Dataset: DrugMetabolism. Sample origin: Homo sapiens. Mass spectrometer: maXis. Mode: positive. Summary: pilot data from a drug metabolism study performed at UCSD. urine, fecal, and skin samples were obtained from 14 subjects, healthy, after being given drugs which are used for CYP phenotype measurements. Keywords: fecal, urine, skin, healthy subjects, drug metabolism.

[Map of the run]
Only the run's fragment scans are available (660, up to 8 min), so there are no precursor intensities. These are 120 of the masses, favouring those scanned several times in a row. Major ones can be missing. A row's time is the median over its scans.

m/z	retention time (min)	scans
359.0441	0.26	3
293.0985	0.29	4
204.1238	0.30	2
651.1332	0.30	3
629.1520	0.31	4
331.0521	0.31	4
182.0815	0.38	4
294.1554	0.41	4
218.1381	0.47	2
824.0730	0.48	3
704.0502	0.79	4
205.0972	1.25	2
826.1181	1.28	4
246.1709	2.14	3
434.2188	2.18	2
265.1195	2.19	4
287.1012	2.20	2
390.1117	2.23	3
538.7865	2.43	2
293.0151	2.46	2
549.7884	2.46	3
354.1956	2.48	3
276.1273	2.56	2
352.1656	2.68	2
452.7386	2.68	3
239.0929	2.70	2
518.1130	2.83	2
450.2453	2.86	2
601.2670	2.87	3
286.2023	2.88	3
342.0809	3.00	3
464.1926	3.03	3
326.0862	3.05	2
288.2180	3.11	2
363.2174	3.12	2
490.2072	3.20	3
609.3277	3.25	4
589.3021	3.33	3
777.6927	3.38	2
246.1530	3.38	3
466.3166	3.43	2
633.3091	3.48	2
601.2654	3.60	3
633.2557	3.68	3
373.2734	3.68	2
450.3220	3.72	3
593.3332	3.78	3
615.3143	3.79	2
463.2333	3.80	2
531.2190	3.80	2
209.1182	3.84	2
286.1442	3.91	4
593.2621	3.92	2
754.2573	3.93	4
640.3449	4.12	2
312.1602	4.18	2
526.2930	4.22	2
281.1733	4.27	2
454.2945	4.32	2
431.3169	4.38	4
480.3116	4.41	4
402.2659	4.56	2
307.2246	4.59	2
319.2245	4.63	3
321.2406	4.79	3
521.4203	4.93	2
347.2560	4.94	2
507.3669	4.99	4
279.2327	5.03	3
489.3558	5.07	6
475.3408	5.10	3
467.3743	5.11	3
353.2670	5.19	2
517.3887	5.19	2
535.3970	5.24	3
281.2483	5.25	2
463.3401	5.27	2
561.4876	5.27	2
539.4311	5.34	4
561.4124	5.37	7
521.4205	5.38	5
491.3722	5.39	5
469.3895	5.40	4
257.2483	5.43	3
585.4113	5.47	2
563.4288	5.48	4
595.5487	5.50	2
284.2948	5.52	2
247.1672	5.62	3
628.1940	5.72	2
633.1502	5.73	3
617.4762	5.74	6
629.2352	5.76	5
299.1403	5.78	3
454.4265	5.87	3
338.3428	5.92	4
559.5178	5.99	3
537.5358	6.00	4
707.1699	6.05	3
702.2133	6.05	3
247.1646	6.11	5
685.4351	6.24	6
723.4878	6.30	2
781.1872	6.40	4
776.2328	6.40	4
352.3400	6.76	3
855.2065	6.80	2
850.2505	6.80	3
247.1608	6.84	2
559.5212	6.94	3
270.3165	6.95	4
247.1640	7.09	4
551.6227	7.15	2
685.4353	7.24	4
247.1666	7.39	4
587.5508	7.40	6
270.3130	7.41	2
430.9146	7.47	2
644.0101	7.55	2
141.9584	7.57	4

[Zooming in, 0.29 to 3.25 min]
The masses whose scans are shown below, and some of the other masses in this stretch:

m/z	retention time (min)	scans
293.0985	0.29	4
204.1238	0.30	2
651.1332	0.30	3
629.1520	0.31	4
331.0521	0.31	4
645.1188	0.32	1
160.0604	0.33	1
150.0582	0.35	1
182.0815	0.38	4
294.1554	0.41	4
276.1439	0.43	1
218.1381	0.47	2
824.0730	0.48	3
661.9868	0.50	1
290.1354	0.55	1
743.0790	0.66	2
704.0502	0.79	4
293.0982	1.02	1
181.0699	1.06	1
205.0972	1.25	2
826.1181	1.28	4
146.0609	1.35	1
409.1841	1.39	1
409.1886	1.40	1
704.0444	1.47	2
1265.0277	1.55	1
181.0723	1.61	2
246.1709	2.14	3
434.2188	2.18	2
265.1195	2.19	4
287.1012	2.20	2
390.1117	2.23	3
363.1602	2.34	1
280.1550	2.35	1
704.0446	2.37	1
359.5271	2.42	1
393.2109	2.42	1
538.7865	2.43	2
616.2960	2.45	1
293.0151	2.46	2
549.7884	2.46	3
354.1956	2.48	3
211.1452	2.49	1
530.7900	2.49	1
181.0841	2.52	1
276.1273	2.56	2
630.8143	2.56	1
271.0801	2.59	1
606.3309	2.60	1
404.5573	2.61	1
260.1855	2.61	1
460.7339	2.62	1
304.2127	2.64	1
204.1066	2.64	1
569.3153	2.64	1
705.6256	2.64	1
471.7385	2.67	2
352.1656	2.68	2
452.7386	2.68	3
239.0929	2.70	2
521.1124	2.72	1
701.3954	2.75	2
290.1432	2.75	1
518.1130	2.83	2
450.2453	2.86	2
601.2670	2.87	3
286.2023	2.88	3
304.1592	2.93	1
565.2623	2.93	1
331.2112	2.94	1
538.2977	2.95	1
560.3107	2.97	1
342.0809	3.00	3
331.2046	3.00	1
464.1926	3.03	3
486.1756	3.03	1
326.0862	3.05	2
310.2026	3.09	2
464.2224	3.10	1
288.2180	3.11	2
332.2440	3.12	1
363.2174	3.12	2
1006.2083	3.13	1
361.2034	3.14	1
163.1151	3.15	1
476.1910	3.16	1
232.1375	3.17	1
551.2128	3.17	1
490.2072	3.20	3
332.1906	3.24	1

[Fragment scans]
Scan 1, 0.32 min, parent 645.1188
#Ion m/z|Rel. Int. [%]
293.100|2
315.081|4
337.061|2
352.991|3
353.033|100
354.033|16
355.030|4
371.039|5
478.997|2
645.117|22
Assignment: Formula candidates: C20H31N4O16P2+, score 0.10.

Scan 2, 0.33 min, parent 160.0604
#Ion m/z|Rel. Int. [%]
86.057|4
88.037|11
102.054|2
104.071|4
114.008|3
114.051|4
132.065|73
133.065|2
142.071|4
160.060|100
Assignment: Likely formula C6H9NO4 ([M+H]+, ion C6H10NO4+). A better scan would help confirm this. Estimated probability 0.82.
Possible structures for C6H9NO4 [M+H]+ (probability):
  methyl 3-formyloxy-2-methyliminopropanoate, CN=C(COC=O)C(=O)OC (0.07)
  6-methyl-5-oxomorpholine-3-carboxylic acid, CC1OCC(C(=O)O)NC1=O (0.07)
  3-formyl-1,3-oxazinane-2-carboxylic acid, O=CN1CCCOC1C(=O)O (0.04)
  not listed (0.82)
Peak formulas, by exact mass:
  m/z 104.071 C4H10NO2+ (loss of C2O2)
  m/z 132.065 C5H10NO3+ (loss of CO)
  m/z 160.060 precursor

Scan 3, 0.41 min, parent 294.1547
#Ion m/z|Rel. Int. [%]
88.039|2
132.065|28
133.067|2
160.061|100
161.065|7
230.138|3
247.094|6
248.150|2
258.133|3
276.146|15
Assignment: Likely formula C12H23NO7 ([M+H]+, ion C12H24NO7+). Estimated probability 0.77.
Peak formulas, by exact mass:
  m/z 132.065 C5H10NO3+ (loss of C7H14O4)
  m/z 160.061 C6H10NO4+ (loss of C6H14O3)
  m/z 276.146 C12H22NO6+ (loss of H2O)

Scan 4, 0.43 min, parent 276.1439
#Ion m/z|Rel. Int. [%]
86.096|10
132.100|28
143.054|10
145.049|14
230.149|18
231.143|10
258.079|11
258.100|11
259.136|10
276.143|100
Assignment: Best ion formula, uncertain: C12H22NO6+.

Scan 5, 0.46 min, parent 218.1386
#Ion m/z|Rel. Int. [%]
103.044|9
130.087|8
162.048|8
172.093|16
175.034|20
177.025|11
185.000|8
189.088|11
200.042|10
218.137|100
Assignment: Ion formula C10H20NO4+; adduct and structure open. A better scan would help confirm this.

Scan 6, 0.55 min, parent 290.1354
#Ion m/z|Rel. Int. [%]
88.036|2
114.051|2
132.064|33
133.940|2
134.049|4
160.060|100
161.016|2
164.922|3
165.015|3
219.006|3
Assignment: Likely formula C11H19N3O6 ([M+H]+, ion C11H20N3O6+). A better scan would help confirm this. Estimated probability 0.88.
Possible structures for C11H19N3O6 [M+H]+ (probability):
  Asp-Gly-Val, CC(C)C(NC(=O)CNC(=O)C(N)CC(=O)O)C(=O)O (0.39)
  not listed (0.61)
Peak formulas, by exact mass:
  m/z 132.064 C5H10NO3+ (loss of C6H10N2O3)
  m/z 160.060 C6H10NO4+ (loss of C5H10N2O2)

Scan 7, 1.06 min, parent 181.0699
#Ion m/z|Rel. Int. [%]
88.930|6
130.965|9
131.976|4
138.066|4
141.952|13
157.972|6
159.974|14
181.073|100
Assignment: Best ion formula, uncertain: C7H9N4O2+. A better scan would help confirm this.

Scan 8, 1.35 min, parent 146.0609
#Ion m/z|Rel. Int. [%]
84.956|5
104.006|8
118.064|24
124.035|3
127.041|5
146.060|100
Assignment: Best ion formula, uncertain: C9H8NO+. Estimated probability 0.55.
Peak formulas, by exact mass:
  m/z 118.064 C8H8N+ (loss of CO)
  m/z 146.060 precursor

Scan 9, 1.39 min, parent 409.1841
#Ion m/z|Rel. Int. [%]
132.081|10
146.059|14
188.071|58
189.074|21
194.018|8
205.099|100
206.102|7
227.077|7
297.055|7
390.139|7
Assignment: Ion formula C22H25N4O4+; adduct and structure open. Estimated probability 0.99. Class: Indoles and derivatives.
Peak formulas, by exact mass:
  m/z 132.081 C9H10N+
  m/z 146.059 C9H8NO+
  m/z 188.071 C11H10NO2+
  m/z 194.018 C7H4N3O4+
  m/z 227.077 C8H11N4O4+ (loss of C14H14)

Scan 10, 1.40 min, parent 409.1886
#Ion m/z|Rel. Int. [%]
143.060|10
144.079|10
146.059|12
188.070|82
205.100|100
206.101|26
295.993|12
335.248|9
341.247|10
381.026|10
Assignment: Ion formula C22H25N4O4+; adduct and structure open. Estimated probability 0.99. Class: Indoles and derivatives.
Peak formulas, by exact mass:
  m/z 143.060 C9H7N2+
  m/z 144.079 C10H10N+
  m/z 146.059 C9H8NO+
  m/z 188.070 C11H10NO2+
  m/z 205.100 C16H13+

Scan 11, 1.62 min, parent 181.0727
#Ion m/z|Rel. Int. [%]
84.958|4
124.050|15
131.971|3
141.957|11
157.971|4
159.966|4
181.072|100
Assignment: Ion formula C7H9N4O2+; adduct and structure open. A better scan would help confirm this.

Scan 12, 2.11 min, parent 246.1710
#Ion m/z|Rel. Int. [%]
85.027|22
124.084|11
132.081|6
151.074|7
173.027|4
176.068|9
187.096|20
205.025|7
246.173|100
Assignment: Best ion formula, uncertain: C12H24NO4+. Estimated probability 0.59.
Peak formulas, by exact mass:
  m/z 85.027 C4H5O2+ (loss of C8H19NO2)
  m/z 132.081 C9H10N+
  m/z 151.074 C9H11O2+
  m/z 187.096 C9H15O4+ (loss of C3H9N)
  m/z 246.173 precursor

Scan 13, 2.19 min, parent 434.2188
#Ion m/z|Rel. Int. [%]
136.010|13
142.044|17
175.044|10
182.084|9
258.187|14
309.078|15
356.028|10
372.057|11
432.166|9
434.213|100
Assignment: Best ion formula, uncertain: C23H32NO7+. A better scan would help confirm this.

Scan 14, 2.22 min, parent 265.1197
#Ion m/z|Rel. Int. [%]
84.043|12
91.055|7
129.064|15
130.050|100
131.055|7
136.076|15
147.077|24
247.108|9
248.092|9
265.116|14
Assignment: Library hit: Phenylacetylglutamine; C13H16N2O4; [M+H]+; N=C(O)CCC(N=C(O)Cc1ccccc1)C(=O)O. Class: Carboxylic acids and derivatives.
Peak formulas, by exact mass:
  m/z 84.043 C4H6NO+ (loss of C9H11NO3)
  m/z 91.055 C7H7+ benzyl/tropylium
  m/z 129.064 C5H9N2O2+ (loss of C8H8O2)
  m/z 130.050 C5H8NO3+ from *C(CCC(=N)O)C(=O)O
  m/z 136.076 C8H10NO+ from *N=C(O)Cc1ccccc1
  m/z 147.077 C5H11N2O3+ (loss of C8H6O)
  m/z 247.108 C13H15N2O3+ (loss of H2O)
  m/z 248.092 C13H14NO4+ (loss of NH3)
  m/z 265.116 precursor

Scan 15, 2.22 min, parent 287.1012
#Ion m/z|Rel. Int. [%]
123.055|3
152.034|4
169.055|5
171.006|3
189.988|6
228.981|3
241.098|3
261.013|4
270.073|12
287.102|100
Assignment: Elutes with scan 14, and the two masses fit one molecule, C13H16N2O4, as [M+H]+ there and [M+Na]+ here. [M+Na]+ of C13H16N2O4; a weak lead is Phenylacetylglutamine, NC(=O)CCC(NC(=O)Cc1ccccc1)C(=O)O or something close to it.

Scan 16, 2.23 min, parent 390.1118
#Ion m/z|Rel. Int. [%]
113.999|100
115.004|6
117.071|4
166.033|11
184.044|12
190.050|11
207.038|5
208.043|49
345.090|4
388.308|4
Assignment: [M+H]+ of C18H19N3O5S; probably cefprozil, CC=CC1=C(C(=O)O)N2C(=O)C(NC(=O)C(N)c3ccc(O)cc3)C2SC1 or a near isomer. Estimated probability 0.86.
Peak formulas, by exact mass:
  m/z 113.999 C4H4NOS+
  m/z 166.033 C8H8NOS+
  m/z 184.044 C8H10NO2S+
  m/z 190.050 C10H8NO3+
  m/z 207.038 C9H7N2O4+ (loss of C9H13NOS)
  m/z 208.043 C10H10NO2S+ (loss of C8H10N2O3)
  m/z 345.090 C17H17N2O4S+ (loss of CH3NO)

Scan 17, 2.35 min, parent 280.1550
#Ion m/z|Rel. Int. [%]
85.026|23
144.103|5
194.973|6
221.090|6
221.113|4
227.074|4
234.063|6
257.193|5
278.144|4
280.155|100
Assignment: Best ion formula, uncertain: C15H22NO4+.

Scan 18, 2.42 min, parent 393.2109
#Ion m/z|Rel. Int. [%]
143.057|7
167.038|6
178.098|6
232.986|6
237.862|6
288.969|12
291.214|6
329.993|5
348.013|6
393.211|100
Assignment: Ion formula C16H34NaO9+; adduct and structure open. Another ion of the same compound would help confirm this.

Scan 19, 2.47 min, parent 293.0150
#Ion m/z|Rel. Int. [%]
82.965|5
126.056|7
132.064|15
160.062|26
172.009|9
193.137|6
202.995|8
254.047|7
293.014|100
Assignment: Tentatively sulfamethizole, Cc1nnc(NS(=O)(=O)c2ccc(N)cc2)s1 (C9H10N4O2S2, [M+Na]+). Another ion of the same compound would help confirm this. Estimated probability 0.55.
Peak formulas, by exact mass:
  m/z 126.056 C6H8NO2+ (loss of C3H2N3NaS2)
  m/z 202.995 C6H7N2O2S2+ (loss of C3H3N2Na)
  m/z 293.014 precursor

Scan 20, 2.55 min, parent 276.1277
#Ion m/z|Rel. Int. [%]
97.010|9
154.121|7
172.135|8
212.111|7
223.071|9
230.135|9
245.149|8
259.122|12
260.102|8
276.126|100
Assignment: Best ion formula, uncertain: C12H22NO4S+. A better scan would help confirm this.

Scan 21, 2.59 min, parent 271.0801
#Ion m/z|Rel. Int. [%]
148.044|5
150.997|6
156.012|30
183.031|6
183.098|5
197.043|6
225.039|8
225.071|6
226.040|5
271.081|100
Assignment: Ion formula C10H16NaO7+; adduct and structure open. A better scan would help confirm this.

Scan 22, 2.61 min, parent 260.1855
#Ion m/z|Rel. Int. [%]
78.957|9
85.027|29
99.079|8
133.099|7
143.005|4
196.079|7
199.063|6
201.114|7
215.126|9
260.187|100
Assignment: Ion formula C13H26NO4+; adduct and structure open. Estimated probability 0.92.
Peak formulas, by exact mass:
  m/z 85.027 C4H5O2+ (loss of C9H21NO2)
  m/z 99.079 C6H11O+ (loss of C7H15NO3)
  m/z 215.126 C11H19O4+ (loss of C2H7N)
  m/z 260.187 precursor

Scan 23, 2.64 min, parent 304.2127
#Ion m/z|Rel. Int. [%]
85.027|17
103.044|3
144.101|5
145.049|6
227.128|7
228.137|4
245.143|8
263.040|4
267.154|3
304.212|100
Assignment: Level 3: CAR 8:0;O | C15H29NO5 | [M+H]+. The places of the oxygens and of any double bond are not determined.
Peak formulas, by exact mass:
  m/z 85.027 C4H5O2+
  m/z 144.101 C7H14NO2+ (loss of C8H16O3)
  m/z 145.049 C6H9O4+ (loss of C9H21NO)
  m/z 227.128 C12H19O4+
  m/z 304.212 precursor

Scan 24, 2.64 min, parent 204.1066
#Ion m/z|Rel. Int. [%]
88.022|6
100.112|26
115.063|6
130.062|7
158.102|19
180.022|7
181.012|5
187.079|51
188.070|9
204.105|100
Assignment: Losses from the precursor: NH3 to 187.079, CH2O2 to 158.102. Fragments with one fitting formula: 100.112 C6H14N+.

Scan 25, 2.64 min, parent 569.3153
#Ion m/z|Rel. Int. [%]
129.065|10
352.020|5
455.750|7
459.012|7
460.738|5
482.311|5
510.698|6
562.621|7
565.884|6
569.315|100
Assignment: Best ion formula, uncertain: C24H50NaO13+. Another ion of the same compound would help confirm this.

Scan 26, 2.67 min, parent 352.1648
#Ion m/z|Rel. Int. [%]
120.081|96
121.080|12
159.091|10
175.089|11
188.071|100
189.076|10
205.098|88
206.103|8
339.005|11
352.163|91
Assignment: Level 3: C20H21N3O3 | [M+H]+ | H-phe-trp-oh or isomer | NC(Cc1ccccc1)C(=O)NC(Cc1c[nH]c2ccccc12)C(=O)O. Class: Organic acids and derivatives > Carboxylic acids and derivatives.
Peak formulas, by exact mass:
  m/z 120.081 C8H10N+
  m/z 159.091 C10H11N2+ (loss of C10H11NO3)
  m/z 188.071 C11H10NO2+ (loss of C9H12N2O)
  m/z 205.098 C11H13N2O2+ (loss of C9H9NO)
  m/z 352.163 precursor

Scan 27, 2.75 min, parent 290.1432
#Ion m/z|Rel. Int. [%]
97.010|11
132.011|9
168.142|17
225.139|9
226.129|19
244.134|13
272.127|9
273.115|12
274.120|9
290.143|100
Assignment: Losses from the precursor: NH3 to 273.115, CH2O2 + H2O to 226.129.

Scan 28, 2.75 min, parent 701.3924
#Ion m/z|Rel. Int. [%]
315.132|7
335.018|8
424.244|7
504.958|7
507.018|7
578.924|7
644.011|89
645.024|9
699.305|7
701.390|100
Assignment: Best ion formula, uncertain: C30H62NaO16+. Another ion of the same compound would help confirm this.

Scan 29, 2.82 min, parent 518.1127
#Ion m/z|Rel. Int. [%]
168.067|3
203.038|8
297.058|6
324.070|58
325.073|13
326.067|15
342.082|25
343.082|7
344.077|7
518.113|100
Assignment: [M+H]+ of C24H21ClFN3O7; a weak lead is 1-hydroxymidazolam beta-glucuronide, O=C(O)C1OC(OCc2ncc3n2-c2ccc(Cl)cc2C(c2ccccc2F)=NC3)C(O)C(O)C1O or something close to it. Estimated probability 0.67. Class: Benzodiazepines.
Peak formulas, by exact mass:
  m/z 168.067 C5H11FNO4+
  m/z 324.070 C18H12ClFN3+ (loss of C6H10O7)
  m/z 342.082 C18H14ClFN3O+ (loss of C6H8O6)
  m/z 518.113 precursor

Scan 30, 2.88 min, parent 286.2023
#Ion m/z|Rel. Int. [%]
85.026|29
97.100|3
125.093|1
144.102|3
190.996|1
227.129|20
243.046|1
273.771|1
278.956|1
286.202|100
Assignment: Ion formula C15H28NO4+; adduct and structure open.

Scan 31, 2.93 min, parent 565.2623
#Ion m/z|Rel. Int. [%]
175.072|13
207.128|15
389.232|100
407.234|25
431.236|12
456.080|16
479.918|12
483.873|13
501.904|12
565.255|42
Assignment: Best ion formula, uncertain: C27H42NaO11+. A better scan would help confirm this. Estimated probability 0.90.
Peak formulas, by exact mass:
  m/z 175.072 C9H12NaO2+
  m/z 431.236 C23H36NaO6+ (loss of C4H6O5)
  m/z 565.255 precursor

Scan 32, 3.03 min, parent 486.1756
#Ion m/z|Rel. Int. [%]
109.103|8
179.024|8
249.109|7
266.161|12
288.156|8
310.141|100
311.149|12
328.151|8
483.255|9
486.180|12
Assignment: Losses from the precursor: C6H8O6 to 310.141. Fragments with one fitting formula: 109.103 C8H13+.

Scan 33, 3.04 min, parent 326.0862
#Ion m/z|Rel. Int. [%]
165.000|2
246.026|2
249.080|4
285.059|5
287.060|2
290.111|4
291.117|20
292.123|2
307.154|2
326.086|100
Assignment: Tentatively Midazolam, Cc1ncc2n1-c1ccc(Cl)cc1C(c1ccccc1F)=NC2 (C18H13ClFN3, [M+H]+). Estimated probability 0.56.
Possible structures for C18H13ClFN3 [M+H]+ (probability):
  Midazolam, Cc1ncc2n1-c1ccc(Cl)cc1C(c1ccccc1F)=NC2 (0.56)
  not listed (0.44)
Peak formulas, by exact mass:
  m/z 249.080 C16H10FN2+ (loss of C2H4ClN)
  m/z 285.059 C16H11ClFN2+ (loss of C2H3N)
  m/z 290.111 C18H13FN3+ (loss of HCl)
  m/z 326.086 precursor

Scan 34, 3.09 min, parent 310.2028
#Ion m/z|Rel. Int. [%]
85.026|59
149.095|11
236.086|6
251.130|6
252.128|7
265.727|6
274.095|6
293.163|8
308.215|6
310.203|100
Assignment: Ion formula C17H28NO4+; adduct and structure open. A better scan would help confirm this.

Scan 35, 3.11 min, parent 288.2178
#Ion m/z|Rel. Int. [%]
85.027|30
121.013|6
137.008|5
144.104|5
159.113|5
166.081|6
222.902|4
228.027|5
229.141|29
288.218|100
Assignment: Ion formula C15H30NO4+; adduct and structure open.

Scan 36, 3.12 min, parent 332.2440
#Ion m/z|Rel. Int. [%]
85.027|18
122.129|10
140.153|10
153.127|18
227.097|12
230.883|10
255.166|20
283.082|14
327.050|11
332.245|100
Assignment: Best ion formula, uncertain: C17H34NO5+. Another ion of the same compound would help confirm this.

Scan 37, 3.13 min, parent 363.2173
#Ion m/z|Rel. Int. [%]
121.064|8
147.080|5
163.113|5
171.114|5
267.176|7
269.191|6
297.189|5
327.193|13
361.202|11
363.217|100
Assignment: Likely formula C21H30O5 ([M+H]+, ion C21H31O5+).

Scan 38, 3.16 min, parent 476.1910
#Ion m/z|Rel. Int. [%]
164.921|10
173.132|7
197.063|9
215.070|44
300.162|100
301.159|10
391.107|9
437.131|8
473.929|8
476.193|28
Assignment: Best ion formula, uncertain: C24H30NO9+. A better scan would help confirm this.

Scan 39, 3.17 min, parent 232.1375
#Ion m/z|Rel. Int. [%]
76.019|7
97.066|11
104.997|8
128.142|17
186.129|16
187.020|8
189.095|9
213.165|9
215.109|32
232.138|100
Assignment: Losses from the precursor: NH3 to 215.109. Fragments with one fitting formula: 128.142 C8H18N+, 97.066 C6H9O+.

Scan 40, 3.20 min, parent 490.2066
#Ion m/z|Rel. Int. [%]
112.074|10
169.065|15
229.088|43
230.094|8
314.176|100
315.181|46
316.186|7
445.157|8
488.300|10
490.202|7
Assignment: Likely formula C25H31NO9 ([M+H]+, ion C25H32NO9+). Estimated probability 0.83. Class: Organooxygen compounds.
Possible structures for C25H31NO9 [M+H]+ (probability):
  COc1cc(C=CC=CC=CC(=O)N2CCCCC2)ccc1OC1OC(C(=O)O)C(O)C(O)C1O (in silico) (0.12)
  not listed (0.88)
Peak formulas, by exact mass:
  m/z 112.074 C6H10NO+
  m/z 169.065 C12H9O+
  m/z 314.176 C19H24NO3+ (loss of C6H8O6)
  m/z 490.202 precursor

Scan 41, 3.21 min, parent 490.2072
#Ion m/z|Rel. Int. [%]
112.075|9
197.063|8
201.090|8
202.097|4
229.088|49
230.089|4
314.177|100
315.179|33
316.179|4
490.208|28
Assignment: Likely formula C25H31NO9 ([M+H]+, ion C25H32NO9+). Estimated probability 0.85. Class: Organooxygen compounds.
Possible structures for C25H31NO9 [M+H]+ (probability):
  COc1cc(C=CC=CC=CC(=O)N2CCCCC2)ccc1OC1OC(C(=O)O)C(O)C(O)C1O (in silico) (0.12)
  not listed (0.88)
Peak formulas, by exact mass:
  m/z 112.075 C6H10NO+
  m/z 201.090 C13H13O2+
  m/z 314.177 C19H24NO3+ (loss of C6H8O6)
  m/z 490.208 precursor

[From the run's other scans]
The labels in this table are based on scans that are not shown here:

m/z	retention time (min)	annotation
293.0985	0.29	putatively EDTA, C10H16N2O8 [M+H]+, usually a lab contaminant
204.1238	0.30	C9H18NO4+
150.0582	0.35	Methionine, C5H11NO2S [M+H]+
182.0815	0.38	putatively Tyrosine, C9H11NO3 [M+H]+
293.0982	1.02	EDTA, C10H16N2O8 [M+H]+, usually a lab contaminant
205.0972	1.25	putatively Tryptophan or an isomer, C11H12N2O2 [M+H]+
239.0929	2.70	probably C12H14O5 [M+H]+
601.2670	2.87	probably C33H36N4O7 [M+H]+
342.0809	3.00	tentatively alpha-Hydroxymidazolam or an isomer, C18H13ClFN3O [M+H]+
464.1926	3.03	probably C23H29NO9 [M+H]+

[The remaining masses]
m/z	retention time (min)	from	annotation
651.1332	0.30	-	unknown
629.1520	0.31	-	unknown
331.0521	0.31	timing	probably [M+K]+ of the molecule that gives 293.0985 (putatively EDTA), usually a lab contaminant
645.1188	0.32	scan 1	unknown
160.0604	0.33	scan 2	probably C6H9NO4 [M+H]+
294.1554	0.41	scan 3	probably C12H23NO7 [M+H]+
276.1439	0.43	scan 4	tentatively C12H22NO6+
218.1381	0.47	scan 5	probably C10H20NO4+
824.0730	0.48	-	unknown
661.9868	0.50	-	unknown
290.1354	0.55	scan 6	probably C11H19N3O6 [M+H]+
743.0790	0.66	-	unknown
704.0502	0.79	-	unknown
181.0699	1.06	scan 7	tentatively C7H9N4O2+
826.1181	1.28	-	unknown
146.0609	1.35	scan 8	tentatively C9H8NO+
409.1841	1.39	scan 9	C22H25N4O4+
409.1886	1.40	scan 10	C22H25N4O4+
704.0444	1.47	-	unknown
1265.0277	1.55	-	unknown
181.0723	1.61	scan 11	probably C7H9N4O2+
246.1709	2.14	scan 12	tentatively C12H24NO4+
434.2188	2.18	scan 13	tentatively C23H32NO7+
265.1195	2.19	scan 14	putatively Phenylacetylglutamine, C13H16N2O4 [M+H]+
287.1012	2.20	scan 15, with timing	probably [M+Na]+ of the molecule that gives 265.1195 (putatively Phenylacetylglutamine)
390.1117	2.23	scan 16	likely cefprozil or an isomer, C18H19N3O5S [M+H]+
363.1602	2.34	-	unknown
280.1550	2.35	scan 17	tentatively C15H22NO4+
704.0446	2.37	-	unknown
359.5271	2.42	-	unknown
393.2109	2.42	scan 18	probably C16H34NaO9+
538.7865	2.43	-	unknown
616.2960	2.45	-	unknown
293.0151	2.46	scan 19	tentatively sulfamethizole, C9H10N4O2S2 [M+Na]+, often an added standard
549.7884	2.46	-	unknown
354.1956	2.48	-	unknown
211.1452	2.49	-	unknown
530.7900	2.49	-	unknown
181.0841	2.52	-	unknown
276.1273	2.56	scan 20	tentatively C12H22NO4S+
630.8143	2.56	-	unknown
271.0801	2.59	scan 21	probably C10H16NaO7+
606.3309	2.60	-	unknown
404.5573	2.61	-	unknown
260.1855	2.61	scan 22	C13H26NO4+
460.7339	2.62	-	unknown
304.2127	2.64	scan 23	CAR 8:0;O, C15H29NO5 [M+H]+
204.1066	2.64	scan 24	unknown
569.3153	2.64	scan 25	tentatively C24H50NaO13+
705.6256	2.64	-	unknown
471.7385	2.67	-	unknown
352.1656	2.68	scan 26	tentatively H-phe-trp-oh or an isomer, C20H21N3O3 [M+H]+
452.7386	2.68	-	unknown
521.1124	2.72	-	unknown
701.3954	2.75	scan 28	tentatively C30H62NaO16+
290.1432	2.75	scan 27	unknown
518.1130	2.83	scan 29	tentatively 1-hydroxymidazolam beta-glucuronide or an isomer, C24H21ClFN3O7 [M+H]+
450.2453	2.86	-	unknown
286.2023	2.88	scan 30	probably C15H28NO4+
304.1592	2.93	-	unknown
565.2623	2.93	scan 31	tentatively C27H42NaO11+
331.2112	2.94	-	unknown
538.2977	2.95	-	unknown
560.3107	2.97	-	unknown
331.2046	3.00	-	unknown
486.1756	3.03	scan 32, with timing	probably [M+Na]+ of the molecule that gives 464.1926 (C23H29NO9)
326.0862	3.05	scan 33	tentatively Midazolam, C18H13ClFN3 [M+H]+
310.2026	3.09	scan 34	probably C17H28NO4+
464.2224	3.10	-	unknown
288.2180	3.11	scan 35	probably C15H30NO4+
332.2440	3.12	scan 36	tentatively C17H34NO5+
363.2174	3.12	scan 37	probably C21H30O5 [M+H]+
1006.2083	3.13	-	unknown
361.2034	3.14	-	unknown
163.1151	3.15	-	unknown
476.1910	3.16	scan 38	tentatively C24H30NO9+
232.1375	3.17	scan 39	unknown
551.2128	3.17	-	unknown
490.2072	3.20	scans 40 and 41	probably C25H31NO9 [M+H]+
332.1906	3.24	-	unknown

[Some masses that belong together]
- At 0.29 min, 2 masses probably come from one molecule, putatively EDTA (C10H16N2O8), usually a lab contaminant: 293.0985 [M+H]+ and 331.0521 [M+K]+.
- At 2.19 min, 2 masses probably come from one molecule, putatively Phenylacetylglutamine (C13H16N2O4): 265.1195 [M+H]+ and 287.1012 [M+Na]+.
- At 3.03 min, 2 masses probably come from one molecule, C23H29NO9: 464.1926 [M+H]+ and 486.1756 [M+Na]+.